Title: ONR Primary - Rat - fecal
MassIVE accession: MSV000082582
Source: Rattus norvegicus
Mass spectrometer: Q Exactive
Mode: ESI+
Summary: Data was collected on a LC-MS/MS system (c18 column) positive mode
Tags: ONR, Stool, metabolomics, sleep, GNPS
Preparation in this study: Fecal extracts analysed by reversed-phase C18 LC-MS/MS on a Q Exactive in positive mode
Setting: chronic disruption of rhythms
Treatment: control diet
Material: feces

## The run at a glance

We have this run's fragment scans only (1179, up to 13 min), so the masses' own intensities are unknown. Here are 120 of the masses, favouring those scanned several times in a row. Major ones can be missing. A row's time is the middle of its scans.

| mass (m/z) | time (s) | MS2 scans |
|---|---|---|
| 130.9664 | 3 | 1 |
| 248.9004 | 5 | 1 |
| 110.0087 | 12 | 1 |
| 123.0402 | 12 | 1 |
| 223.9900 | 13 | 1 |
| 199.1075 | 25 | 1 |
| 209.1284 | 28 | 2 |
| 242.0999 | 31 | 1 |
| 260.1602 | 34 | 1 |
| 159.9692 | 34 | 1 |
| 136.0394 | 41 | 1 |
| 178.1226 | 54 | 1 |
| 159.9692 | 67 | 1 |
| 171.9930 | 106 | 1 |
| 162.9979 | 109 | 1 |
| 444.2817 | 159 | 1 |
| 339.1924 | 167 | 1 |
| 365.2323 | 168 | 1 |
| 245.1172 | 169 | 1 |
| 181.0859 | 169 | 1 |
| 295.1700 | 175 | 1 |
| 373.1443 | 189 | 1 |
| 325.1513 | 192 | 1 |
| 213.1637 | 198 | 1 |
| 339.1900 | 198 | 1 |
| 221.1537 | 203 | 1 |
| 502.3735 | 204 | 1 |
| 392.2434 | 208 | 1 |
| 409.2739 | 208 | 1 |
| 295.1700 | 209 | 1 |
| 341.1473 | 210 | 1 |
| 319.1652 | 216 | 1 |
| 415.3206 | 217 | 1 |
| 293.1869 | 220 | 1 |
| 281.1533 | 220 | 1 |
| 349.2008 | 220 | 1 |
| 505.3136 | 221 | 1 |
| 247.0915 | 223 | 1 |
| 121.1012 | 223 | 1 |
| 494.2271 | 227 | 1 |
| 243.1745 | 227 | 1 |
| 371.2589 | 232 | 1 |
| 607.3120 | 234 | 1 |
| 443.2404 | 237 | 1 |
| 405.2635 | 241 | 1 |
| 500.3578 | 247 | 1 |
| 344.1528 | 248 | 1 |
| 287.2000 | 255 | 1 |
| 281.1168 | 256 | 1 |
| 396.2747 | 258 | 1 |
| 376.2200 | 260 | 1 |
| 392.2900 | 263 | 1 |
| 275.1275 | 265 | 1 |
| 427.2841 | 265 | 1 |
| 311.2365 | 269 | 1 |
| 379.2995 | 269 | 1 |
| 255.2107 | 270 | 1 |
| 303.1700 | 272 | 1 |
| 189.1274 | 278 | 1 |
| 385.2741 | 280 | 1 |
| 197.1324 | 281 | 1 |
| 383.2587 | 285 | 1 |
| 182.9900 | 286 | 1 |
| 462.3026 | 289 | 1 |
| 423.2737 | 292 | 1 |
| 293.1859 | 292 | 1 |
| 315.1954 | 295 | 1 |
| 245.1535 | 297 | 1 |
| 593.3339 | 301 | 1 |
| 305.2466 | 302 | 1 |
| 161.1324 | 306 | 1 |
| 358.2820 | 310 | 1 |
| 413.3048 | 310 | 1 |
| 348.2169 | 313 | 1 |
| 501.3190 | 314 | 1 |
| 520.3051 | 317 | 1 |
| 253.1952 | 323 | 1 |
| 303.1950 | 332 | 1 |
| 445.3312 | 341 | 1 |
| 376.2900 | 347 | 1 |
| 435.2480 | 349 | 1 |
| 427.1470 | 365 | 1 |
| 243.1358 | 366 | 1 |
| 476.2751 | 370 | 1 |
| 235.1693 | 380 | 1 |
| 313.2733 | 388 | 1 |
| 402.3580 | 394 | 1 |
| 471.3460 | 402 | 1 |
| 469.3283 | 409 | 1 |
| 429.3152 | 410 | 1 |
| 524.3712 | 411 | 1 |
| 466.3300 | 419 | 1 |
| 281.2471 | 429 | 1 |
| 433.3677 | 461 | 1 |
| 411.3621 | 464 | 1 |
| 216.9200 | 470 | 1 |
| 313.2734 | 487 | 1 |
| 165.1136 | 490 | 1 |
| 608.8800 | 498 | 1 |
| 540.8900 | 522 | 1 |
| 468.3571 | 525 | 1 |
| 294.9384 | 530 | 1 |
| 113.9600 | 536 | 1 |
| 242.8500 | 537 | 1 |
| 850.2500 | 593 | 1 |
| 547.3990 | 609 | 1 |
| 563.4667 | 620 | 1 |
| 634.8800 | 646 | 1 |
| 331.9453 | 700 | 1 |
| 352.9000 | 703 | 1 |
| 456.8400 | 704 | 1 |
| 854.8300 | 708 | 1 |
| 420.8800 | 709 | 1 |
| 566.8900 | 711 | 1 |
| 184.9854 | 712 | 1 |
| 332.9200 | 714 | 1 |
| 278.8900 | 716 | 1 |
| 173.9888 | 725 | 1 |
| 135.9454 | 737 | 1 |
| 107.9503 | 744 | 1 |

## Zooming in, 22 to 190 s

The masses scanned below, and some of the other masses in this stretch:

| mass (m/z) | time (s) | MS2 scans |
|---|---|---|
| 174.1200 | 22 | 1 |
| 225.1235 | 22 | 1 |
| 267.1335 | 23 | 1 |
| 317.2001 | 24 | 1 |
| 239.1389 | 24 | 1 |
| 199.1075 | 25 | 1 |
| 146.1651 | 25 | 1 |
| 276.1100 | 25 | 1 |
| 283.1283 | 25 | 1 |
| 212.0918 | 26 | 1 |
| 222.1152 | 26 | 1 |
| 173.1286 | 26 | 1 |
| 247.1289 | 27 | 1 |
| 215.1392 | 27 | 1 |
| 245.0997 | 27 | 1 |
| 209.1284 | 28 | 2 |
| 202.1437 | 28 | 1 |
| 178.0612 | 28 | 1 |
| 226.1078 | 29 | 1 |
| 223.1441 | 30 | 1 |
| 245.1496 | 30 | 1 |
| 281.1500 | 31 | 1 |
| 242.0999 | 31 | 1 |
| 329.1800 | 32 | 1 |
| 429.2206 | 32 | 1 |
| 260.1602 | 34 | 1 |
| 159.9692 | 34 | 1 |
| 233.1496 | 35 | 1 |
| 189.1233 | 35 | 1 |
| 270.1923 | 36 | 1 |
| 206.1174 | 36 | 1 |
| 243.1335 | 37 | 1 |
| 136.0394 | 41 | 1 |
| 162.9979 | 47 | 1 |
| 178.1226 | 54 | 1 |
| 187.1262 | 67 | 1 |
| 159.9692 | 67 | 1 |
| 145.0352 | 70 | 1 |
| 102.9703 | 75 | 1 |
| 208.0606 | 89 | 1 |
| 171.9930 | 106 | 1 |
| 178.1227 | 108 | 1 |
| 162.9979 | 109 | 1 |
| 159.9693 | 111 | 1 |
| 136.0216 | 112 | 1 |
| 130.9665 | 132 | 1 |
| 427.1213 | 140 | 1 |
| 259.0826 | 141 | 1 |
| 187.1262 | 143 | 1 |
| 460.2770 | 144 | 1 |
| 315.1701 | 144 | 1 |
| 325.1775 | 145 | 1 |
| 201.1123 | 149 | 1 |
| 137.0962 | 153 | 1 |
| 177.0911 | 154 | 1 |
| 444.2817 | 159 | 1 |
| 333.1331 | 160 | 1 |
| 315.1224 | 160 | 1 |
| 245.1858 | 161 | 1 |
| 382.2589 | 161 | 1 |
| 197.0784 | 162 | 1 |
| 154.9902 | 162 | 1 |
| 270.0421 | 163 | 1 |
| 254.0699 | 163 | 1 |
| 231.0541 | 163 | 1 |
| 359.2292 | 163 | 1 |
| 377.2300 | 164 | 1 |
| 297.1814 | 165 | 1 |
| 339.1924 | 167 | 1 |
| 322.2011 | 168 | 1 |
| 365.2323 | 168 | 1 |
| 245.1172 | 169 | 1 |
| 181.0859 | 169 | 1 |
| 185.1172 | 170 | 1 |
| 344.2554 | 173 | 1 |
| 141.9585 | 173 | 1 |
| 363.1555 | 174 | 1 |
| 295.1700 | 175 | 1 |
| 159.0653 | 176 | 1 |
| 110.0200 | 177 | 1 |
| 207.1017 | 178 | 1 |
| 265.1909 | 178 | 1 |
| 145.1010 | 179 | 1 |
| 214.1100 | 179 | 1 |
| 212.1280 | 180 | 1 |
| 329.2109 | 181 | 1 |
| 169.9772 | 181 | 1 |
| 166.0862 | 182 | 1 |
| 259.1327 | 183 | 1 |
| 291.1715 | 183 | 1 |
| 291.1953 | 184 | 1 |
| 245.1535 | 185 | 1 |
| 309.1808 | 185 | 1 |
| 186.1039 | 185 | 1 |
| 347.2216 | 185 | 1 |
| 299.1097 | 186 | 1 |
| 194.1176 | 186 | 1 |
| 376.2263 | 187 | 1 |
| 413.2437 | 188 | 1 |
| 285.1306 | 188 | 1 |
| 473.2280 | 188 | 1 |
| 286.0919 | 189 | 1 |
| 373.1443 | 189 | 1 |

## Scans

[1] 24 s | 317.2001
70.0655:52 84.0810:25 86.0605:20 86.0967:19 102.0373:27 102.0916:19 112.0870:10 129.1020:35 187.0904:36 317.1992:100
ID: Tentative formulas, best first: C14H29N4O2S+ 0.60. The first would be C14H28N4O2S as [M+H]+. Assuming C14H29N4O2S+: fragment formulas: 187.0904 C8H15N2OS+, 129.1020 C6H13N2O+, 112.0870 C5H10N3+, 102.0916 C5H12NO+, 102.0373 C4H8NS+, 86.0967 C5H12N+, 86.0605 C4H8NO+, 84.0810 C5H10N+, 70.0655 C4H8N+. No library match.

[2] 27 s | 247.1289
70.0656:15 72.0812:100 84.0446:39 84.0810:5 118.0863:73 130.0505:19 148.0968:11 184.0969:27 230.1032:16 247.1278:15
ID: [M+H]+ of C10H18N2O5; best candidate, uncertain: gamma-glutamylvaline, CC(C)C(NC(=O)CCC(N)C(=O)O)C(=O)O.
Ranked candidates for C10H18N2O5 [M+H]+:
gamma-glutamylvaline, CC(C)C(NC(=O)CCC(N)C(=O)O)C(=O)O, p=69%
2-amino-5-[[(1S)-1-carboxybutyl]amino]-5-oxopentanoic acid, CCCC(NC(=O)CCC(N)C(=O)O)C(=O)O, p=4%
something else, p=27%
Peak assignments:
70.0656 C4H8N+ (loss of C6H11NO5)
72.0812 C4H10N+ (loss of C6H9NO5)
84.0446 C4H6NO+ (loss of C6H13NO4)
84.0810 C5H10N+ (loss of C5H9NO5)
118.0863 C5H12NO2+ (loss of C5H7NO3)
130.0505 C5H8NO3+ (loss of C5H11NO2)
148.0968 C6H14NO3+ (loss of C4H5NO2)
184.0969 C9H14NO3+ (loss of CH5NO2)
230.1032 C10H16NO5+ (loss of NH3)
247.1278 precursor

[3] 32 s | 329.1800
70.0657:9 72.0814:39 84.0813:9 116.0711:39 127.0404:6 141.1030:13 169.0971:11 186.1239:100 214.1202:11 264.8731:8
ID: [M+H]+ of C14H24N4O5; a weak lead is Asn-Val-Pro, CC(C)C(NC(=O)C(N)CC(N)=O)C(=O)N1CCCC1C(=O)O or something close to it. Likely class: Carboxylic acids and derivatives.
Peak assignments:
70.0657 C4H8N+
72.0814 C4H10N+
84.0813 C5H10N+
116.0711 C5H10NO2+
141.1030 C7H13N2O+ (loss of C7H12N2O4)
169.0971 C8H13N2O2+ (loss of C6H12N2O3)
186.1239 C8H16N3O2+ (loss of C6H9NO3)

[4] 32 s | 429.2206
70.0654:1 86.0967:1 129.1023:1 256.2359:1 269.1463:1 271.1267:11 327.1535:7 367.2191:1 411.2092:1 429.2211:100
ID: Best ion formula, uncertain: C18H34N2NaO8+.
Peak assignments:
70.0654 C4H8N+
86.0967 C5H12N+
129.1023 C6H13N2O+
271.1267 C10H20N2NaO5+ (loss of C8H14O3)
327.1535 C13H24N2NaO6+ (loss of C5H10O2)
411.2092 C18H32N2NaO7+ (loss of H2O)
429.2211 precursor

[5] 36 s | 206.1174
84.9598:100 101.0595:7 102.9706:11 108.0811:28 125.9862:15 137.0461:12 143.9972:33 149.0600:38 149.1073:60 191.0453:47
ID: The ion is C12H16NO2+. This scan alone may not settle the call. Some main peaks are unassigned, so the spectrum may be mixed.

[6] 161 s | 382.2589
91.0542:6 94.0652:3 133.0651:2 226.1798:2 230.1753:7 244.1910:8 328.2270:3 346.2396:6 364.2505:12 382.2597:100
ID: Ion C21H36NO5+, likely [M+H]+ of C21H35NO5; structure open.
Peak assignments:
91.0542 C7H7+
94.0652 C6H8N+
133.0651 C9H9O+
226.1798 C13H24NO2+ (loss of C8H12O3)
230.1753 C12H24NO3+ (loss of C9H12O2)
244.1910 C13H26NO3+ (loss of C8H10O2)
328.2270 C21H30NO2+ (loss of 3 H2O)
382.2597 precursor

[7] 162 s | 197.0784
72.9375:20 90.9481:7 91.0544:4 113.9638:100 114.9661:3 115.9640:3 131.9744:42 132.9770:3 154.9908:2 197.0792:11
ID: Reads as inorganic or metal-containing ion.

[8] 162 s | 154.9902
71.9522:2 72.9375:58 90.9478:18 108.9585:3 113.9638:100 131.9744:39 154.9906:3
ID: Reads as inorganic or metal-containing ion.

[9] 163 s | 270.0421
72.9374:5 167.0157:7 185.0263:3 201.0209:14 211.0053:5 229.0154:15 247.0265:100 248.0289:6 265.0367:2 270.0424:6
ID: Reads as iron adduct ion (FeC10H16NO4+).

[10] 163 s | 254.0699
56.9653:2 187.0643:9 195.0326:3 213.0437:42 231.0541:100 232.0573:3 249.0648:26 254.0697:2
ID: Reads as metal adduct ion.

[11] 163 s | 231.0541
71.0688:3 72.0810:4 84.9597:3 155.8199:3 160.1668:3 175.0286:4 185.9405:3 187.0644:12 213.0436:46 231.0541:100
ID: Reads as metal adduct ion. This scan alone may not settle the call.

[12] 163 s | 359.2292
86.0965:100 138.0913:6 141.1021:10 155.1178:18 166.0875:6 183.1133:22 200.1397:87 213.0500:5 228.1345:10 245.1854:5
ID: [M+H]+ of C16H30N4O5; a weak lead is Asn-Ile-Leu, CCC(C)C(NC(=O)C(N)CC(N)=O)C(=O)NC(CC(C)C)C(=O)O or something close to it. Likely class: Polypeptides.
Peak assignments:
86.0965 C5H12N+
138.0913 C8H12NO+
141.1021 C7H13N2O+
155.1178 C8H15N2O+
183.1133 C9H15N2O2+ (loss of C7H16N2O3)
200.1397 C9H18N3O2+ (loss of C7H13NO3)
228.1345 C10H18N3O3+ (loss of C6H13NO2)
245.1854 C12H25N2O3+ (loss of C4H6N2O2)

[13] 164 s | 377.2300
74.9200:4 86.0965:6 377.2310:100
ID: Best ion formula, uncertain: C17H34N3O4S+. The selected precursor is its M+1 isotope peak.

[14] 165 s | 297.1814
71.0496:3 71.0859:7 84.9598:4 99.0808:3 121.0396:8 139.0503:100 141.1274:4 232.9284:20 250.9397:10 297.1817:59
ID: By mass alone: 139.0503 C6H7N2O2+, 71.0859 C5H11+. Tentative formulas, best first: C15H25N2O4+ 0.16. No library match.

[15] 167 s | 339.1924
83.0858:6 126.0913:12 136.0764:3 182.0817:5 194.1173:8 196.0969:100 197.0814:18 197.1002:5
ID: By mass alone: 126.0913 C7H12NO+, 83.0858 C6H11+. Tentative formulas, best first: C17H27N2O5+ 0.18. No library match.

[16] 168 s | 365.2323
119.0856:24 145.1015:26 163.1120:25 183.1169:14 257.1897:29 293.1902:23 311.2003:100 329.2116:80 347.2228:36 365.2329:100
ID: Ion C21H33O5+, likely [M+H]+ of C21H32O5; structure open.
Ranked candidates for C21H32O5 [M+H]+:
3a,11b,21-Trihydroxy-20-oxo-5b-pregnan-18-al, CC12CCC(O)CC1CCC1C2C(O)CC2(C=O)C(C(=O)CO)CCC12, p=27%
Tetrahydrocortisone, CC12CCC(O)CC1CCC1C2C(=O)CC2(C)C1CCC2(O)C(=O)CO, p=16%
Tetrahydroaldosterone, CC12CCC(O)CC1CCC1C2C2CC3(C(O)O2)C(C(=O)CO)CCC13, p=5%
something else, p=52%
Peak assignments:
119.0856 C9H11+
145.1015 C11H13+
163.1120 C11H15O+
183.1169 C14H15+
257.1897 C18H25O+ (loss of C3H8O4)
293.1902 C21H25O+
311.2003 C21H27O2+ (loss of 3 H2O)
329.2116 C21H29O3+ (loss of 2 H2O)
347.2228 C21H31O4+ (loss of H2O)
365.2329 precursor

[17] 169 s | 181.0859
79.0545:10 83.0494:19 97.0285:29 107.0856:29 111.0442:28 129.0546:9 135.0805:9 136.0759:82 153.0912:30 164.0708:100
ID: Best ion formula, uncertain: C10H13O3+. Some main peaks are unassigned, so the spectrum may be mixed.

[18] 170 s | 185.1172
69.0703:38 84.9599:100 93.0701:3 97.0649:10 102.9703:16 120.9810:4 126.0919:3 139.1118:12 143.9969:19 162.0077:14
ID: Ion C10H17O3+, likely [M+H]+ of C10H16O3; structure open. Some main peaks are unassigned, so the spectrum may be mixed.

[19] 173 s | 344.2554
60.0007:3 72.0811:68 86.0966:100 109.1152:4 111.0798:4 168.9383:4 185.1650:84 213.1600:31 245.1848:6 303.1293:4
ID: Ion C17H34N3O4+, likely [M+H]+ of C17H33N3O4; structure open.
Ranked candidates for C17H33N3O4 [M+H]+:
Val-Ile-Ile, CCC(C)C(NC(=O)C(NC(=O)C(N)C(C)C)C(C)CC)C(=O)O, p=6%
Val-Ile-Leu, CCC(C)C(NC(=O)C(N)C(C)C)C(=O)NC(CC(C)C)C(=O)O, p=4%
Val-Leu-Ile, CCC(C)C(NC(=O)C(CC(C)C)NC(=O)C(N)C(C)C)C(=O)O, p=3%
something else, p=87%
Peak assignments:
72.0811 C4H10N+
86.0966 C5H12N+
185.1650 C10H21N2O+ (loss of C7H13NO3)
213.1600 C11H21N2O2+ (loss of C6H13NO2)

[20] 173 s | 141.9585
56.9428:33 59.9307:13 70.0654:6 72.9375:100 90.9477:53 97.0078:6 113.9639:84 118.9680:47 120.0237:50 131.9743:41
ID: Reads as inorganic or metal-containing ion.

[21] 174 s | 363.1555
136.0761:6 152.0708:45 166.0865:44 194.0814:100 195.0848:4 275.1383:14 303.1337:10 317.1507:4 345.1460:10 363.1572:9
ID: Best ion formula, uncertain: C18H23N2O6+.
Peak assignments:
136.0761 C8H10NO+
152.0708 C8H10NO2+
166.0865 C9H12NO2+ (loss of C9H11NO4)
194.0814 C10H12NO3+ (loss of C8H11NO3)
275.1383 C15H19N2O3+ (loss of C3H4O3)
303.1337 C16H19N2O4+ (loss of C2H4O2)
317.1507 C17H21N2O4+ (loss of CH2O2)
345.1460 C18H21N2O5+ (loss of H2O)
363.1572 precursor

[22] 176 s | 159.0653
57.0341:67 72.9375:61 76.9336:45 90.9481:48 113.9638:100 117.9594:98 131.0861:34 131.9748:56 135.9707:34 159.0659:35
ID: Best ion formula, uncertain: C7H11O4+. This scan alone may not settle the call. Some main peaks are unassigned, so the spectrum may be mixed.

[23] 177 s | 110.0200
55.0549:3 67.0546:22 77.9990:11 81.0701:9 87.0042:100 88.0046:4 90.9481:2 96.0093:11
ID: Reads as inorganic or metal-containing ion. This scan alone may not settle the call.

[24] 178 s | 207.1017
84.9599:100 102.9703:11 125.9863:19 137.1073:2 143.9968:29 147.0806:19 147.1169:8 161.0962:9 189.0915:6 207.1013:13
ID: Reads as calcium adduct ion (CaC6H19N2O3+).

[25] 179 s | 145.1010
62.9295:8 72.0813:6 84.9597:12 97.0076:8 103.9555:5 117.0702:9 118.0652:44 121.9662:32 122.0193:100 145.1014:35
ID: Best ion formula, uncertain: C11H13+. May be an in-source fragment. Some main peaks are unassigned, so the spectrum may be mixed.

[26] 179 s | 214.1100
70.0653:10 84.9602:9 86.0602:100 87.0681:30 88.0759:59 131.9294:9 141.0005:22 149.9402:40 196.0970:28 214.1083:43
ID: Ion C10H16NO4+, likely [M+H]+ of C10H15NO4; structure open.
Peak assignments:
70.0653 C4H8N+ (loss of C6H8O4)
86.0602 C4H8NO+ (loss of C6H8O3)
88.0759 C4H10NO+ (loss of C6H6O3)
196.0970 C10H14NO3+ (loss of H2O)
214.1083 precursor

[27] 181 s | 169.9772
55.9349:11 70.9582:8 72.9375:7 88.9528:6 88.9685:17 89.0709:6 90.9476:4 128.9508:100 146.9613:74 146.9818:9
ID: Reads as inorganic or metal-containing ion.

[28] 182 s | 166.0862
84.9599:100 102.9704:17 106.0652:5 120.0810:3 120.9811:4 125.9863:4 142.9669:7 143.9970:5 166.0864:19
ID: The ion is C9H12NO2+. Some main peaks are unassigned, so the spectrum may be mixed.

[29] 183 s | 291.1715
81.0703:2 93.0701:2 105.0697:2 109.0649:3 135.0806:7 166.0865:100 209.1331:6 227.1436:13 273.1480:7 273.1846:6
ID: Best ion formula, uncertain: C19H24NaO+. Another ion of the same compound would help confirm this. Some main peaks are unassigned, so the spectrum may be mixed.

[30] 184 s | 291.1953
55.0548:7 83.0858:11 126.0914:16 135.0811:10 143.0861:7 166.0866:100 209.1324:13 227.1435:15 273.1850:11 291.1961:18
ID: The ion is C18H27O3+. This scan alone may not settle the call. Some main peaks are unassigned, so the spectrum may be mixed.

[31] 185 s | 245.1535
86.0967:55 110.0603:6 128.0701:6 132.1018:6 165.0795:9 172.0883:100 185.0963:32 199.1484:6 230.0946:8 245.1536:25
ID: By mass alone: 86.0967 C5H12N+. Formula: undetermined. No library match.

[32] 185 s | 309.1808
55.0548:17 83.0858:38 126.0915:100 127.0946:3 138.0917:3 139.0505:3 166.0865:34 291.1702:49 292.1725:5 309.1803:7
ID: Ion C16H25N2O4+, likely [M+H]+ of C16H24N2O4; structure open. Likely class: Carboxylic acids and derivatives. This scan alone may not settle the call.
Ranked candidates for C16H24N2O4 [M+H]+:
COC(=O)C(CC(C)C)NC(=O)C(N)Cc1ccc(O)cc1 (in silico), p=17%
something else, p=83%
Peak assignments:
55.0548 C4H7+
83.0858 C6H11+
126.0915 C7H12NO+ (loss of C9H13NO3)
166.0865 C9H12NO2+ (loss of C7H13NO2)
291.1702 C16H23N2O3+ (loss of H2O)
309.1803 precursor

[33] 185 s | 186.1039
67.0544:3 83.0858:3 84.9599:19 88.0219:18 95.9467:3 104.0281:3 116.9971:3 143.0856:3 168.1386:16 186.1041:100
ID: By mass alone: 143.0856 C11H11+, 83.0858 C6H11+, 67.0544 C5H7+. Formula: undetermined. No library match.

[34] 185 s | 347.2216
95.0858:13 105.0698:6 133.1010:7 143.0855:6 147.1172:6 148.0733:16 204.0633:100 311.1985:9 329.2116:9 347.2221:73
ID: The ion is C21H31O4+.

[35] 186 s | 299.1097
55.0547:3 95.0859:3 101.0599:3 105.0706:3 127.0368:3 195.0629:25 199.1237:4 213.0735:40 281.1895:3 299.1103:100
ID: [M+Na]+ of C12H20O7; best candidate, uncertain: 3R-[3R-(3R-Hydroxybutyryloxy)-butyryloxy)buteric acid, CC(O)CC(=O)OC(C)CC(=O)OC(C)CC(=O)O.
Ranked candidates for C12H20O7 [M+Na]+:
3R-[3R-(3R-Hydroxybutyryloxy)-butyryloxy)buteric acid, CC(O)CC(=O)OC(C)CC(=O)OC(C)CC(=O)O, p=67%
something else, p=33%
Peak assignments:
55.0547 C4H7+
95.0859 C7H11+
101.0599 C5H9O2+ (loss of C7H11NaO5)
105.0706 C8H9+
127.0368 C4H8NaO3+ (loss of C8H12O4)
195.0629 C8H12NaO4+ (loss of C4H8O3)
213.0735 C8H14NaO5+ (loss of C4H6O2)
299.1103 precursor

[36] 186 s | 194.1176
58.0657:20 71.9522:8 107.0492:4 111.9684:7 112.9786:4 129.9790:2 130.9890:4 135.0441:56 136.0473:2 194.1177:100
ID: Ion C11H16NO2+, likely [M]+ of C11H16NO2; structure open.
Ranked candidates for C11H16NO2 [M]+:
(4-carboxyphenyl)methyl-trimethylazanium, C[N+](C)(C)Cc1ccc(C(=O)O)cc1, p=48%
(3-carboxyphenyl)methyl-trimethylazanium, C[N+](C)(C)Cc1cccc(C(=O)O)c1, p=3%
something else, p=49%
Peak assignments:
58.0657 C3H8N+ (loss of C8H8O2)
107.0492 C7H7O+ (loss of C4H9NO)
135.0441 C8H7O2+ (loss of C3H9N)
194.1177 precursor

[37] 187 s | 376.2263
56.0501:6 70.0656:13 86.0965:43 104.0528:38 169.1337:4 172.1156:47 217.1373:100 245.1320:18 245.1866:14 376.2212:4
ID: Ion C17H34N3O4S+, likely [M+H]+ of C17H33N3O4S; structure open. This scan alone may not settle the call.
Peak assignments:
56.0501 C3H6N+
70.0656 C4H8N+
86.0965 C5H12N+
104.0528 C4H10NS+
169.1337 C9H17N2O+
172.1156 C9H18NS+
217.1373 C10H21N2OS+ (loss of C7H13NO3)
245.1320 C11H21N2O2S+ (loss of C6H13NO2)
245.1866 C12H25N2O3+ (loss of C5H9NOS)

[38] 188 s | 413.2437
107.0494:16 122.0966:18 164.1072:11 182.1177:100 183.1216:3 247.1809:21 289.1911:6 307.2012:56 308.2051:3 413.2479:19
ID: Best ion formula, uncertain: C24H33N2O4+.
Peak assignments:
107.0494 C7H7O+
122.0966 C8H12N+
164.1072 C10H14NO+
182.1177 C10H16NO2+
247.1809 C15H23N2O+ (loss of C9H10O3)
289.1911 C17H25N2O2+ (loss of C7H8O2)
307.2012 C17H27N2O3+ (loss of C7H6O)
413.2479 precursor

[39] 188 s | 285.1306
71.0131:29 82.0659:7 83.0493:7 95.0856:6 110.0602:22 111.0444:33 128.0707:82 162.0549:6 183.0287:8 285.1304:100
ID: By mass alone: 128.0707 C6H10NO2+, 110.0602 C6H8NO+, 95.0856 C7H11+, 83.0493 C5H7O+, 82.0659 C5H8N+, 71.0131 C3H3O2+. Formula: undetermined. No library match.

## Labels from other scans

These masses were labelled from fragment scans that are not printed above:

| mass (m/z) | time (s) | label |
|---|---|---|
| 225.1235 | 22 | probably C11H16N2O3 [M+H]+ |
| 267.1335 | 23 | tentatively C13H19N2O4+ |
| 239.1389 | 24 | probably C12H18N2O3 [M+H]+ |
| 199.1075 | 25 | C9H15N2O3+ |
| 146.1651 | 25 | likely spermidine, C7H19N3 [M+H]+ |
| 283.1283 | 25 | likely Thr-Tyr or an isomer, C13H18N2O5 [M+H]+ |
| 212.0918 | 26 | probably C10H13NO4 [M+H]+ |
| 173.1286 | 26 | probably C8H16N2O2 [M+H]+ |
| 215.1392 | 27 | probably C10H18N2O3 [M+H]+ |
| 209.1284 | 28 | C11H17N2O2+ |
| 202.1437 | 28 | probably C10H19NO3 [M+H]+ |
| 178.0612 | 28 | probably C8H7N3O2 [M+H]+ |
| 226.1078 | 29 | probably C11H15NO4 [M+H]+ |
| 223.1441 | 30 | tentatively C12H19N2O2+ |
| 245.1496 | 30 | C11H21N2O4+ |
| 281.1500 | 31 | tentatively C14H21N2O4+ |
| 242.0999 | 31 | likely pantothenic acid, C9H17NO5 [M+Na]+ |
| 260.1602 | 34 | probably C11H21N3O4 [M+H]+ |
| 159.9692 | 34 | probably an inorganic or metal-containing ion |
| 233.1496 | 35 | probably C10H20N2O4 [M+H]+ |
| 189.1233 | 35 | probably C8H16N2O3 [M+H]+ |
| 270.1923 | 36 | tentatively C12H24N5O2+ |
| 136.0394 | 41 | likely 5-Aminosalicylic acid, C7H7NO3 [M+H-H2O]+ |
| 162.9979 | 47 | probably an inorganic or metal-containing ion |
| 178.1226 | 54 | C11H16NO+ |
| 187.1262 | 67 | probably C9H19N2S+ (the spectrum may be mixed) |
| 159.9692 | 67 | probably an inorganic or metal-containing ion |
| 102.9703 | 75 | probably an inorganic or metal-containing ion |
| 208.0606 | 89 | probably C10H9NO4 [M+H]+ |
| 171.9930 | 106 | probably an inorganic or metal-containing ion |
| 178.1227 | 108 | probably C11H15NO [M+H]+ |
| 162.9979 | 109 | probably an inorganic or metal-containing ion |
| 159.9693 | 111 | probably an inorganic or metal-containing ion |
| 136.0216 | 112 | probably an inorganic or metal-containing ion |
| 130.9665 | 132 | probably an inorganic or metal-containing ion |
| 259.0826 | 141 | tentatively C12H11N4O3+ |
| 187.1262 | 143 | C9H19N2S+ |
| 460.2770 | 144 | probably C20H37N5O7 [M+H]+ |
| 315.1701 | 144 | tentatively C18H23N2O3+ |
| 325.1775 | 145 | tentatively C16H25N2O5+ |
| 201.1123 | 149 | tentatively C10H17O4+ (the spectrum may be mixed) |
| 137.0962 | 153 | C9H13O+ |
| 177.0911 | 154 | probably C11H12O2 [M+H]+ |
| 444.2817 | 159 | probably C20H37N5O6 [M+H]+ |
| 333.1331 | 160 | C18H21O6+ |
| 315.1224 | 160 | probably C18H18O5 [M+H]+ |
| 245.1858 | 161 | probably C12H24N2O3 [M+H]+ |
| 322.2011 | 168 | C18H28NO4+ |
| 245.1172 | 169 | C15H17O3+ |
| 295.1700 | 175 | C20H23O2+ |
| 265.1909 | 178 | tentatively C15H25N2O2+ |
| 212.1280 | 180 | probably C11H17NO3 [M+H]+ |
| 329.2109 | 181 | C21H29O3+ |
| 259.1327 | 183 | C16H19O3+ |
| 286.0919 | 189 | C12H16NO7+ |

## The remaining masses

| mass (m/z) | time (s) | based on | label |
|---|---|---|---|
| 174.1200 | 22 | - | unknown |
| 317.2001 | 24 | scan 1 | unknown |
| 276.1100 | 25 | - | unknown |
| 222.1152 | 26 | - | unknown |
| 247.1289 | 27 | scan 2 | tentatively gamma-glutamylvaline, C10H18N2O5 [M+H]+ |
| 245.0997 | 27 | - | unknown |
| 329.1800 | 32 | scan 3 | tentatively Asn-Val-Pro or an isomer, C14H24N4O5 [M+H]+ |
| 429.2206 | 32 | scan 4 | tentatively C18H34N2NaO8+ |
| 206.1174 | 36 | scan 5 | probably C12H16NO2+ (the spectrum may be mixed) |
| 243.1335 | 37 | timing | probably [M+H-NH3]+ of the molecule that gives 260.1602 (C11H21N3O4) |
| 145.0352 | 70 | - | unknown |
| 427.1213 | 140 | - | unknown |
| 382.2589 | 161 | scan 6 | probably C21H35NO5 [M+H]+ |
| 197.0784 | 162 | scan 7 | probably an inorganic or metal-containing ion |
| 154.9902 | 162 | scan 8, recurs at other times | probably an inorganic or metal-containing ion (perhaps background, or a peak's tail) |
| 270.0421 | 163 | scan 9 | probably an iron adduct ion |
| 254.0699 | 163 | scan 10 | probably a metal adduct ion |
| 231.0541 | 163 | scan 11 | probably a metal adduct ion |
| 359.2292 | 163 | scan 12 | tentatively Asn-Ile-Leu or an isomer, C16H30N4O5 [M+H]+ |
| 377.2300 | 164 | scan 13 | perhaps an isotope peak of C17H34N3O4S+ |
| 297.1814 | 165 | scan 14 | unknown |
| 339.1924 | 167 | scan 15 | unknown |
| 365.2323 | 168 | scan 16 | probably C21H32O5 [M+H]+ |
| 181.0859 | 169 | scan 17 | tentatively C10H13O3+ (the spectrum may be mixed) |
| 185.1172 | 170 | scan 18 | probably C10H16O3 [M+H]+ (the spectrum may be mixed) |
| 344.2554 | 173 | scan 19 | probably C17H33N3O4 [M+H]+ |
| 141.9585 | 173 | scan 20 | probably an inorganic or metal-containing ion |
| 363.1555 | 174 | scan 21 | tentatively C18H23N2O6+ |
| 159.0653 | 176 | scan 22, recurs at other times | tentatively C7H11O4+ (the spectrum may be mixed) (perhaps background, or a peak's tail) |
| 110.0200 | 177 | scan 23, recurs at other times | probably an inorganic or metal-containing ion (perhaps background, or a peak's tail) |
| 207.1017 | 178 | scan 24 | probably a calcium adduct ion |
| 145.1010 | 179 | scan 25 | tentatively C11H13+ (the spectrum may be mixed) |
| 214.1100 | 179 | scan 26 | probably C10H15NO4 [M+H]+ |
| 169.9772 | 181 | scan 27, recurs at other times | probably an inorganic or metal-containing ion (perhaps background, or a peak's tail) |
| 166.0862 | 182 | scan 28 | probably C9H12NO2+ (the spectrum may be mixed) |
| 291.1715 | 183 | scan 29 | tentatively C19H24NaO+ (the spectrum may be mixed) |
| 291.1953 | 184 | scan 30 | probably C18H27O3+ (the spectrum may be mixed) |
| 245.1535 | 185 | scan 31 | unknown |
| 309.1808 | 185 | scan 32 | probably C16H24N2O4 [M+H]+ |
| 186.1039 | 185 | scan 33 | unknown |
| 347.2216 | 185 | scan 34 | probably C21H31O4+ |
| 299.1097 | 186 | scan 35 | tentatively 3R-[3R-(3R-Hydroxybutyryloxy)-butyryloxy)buteric acid, C12H20O7 [M+Na]+ |
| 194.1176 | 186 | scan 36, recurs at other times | probably C11H16NO2 [M]+ (perhaps background, or a peak's tail) |
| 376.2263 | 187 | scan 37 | probably C17H33N3O4S [M+H]+ |
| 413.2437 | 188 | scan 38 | tentatively C24H33N2O4+ |
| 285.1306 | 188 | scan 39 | unknown |
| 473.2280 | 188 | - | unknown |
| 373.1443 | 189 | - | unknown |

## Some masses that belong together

- At 34 s, 2 masses probably come from one molecule, C11H21N3O4: 260.1602 [M+H]+ and 243.1335 [M+H-NH3]+.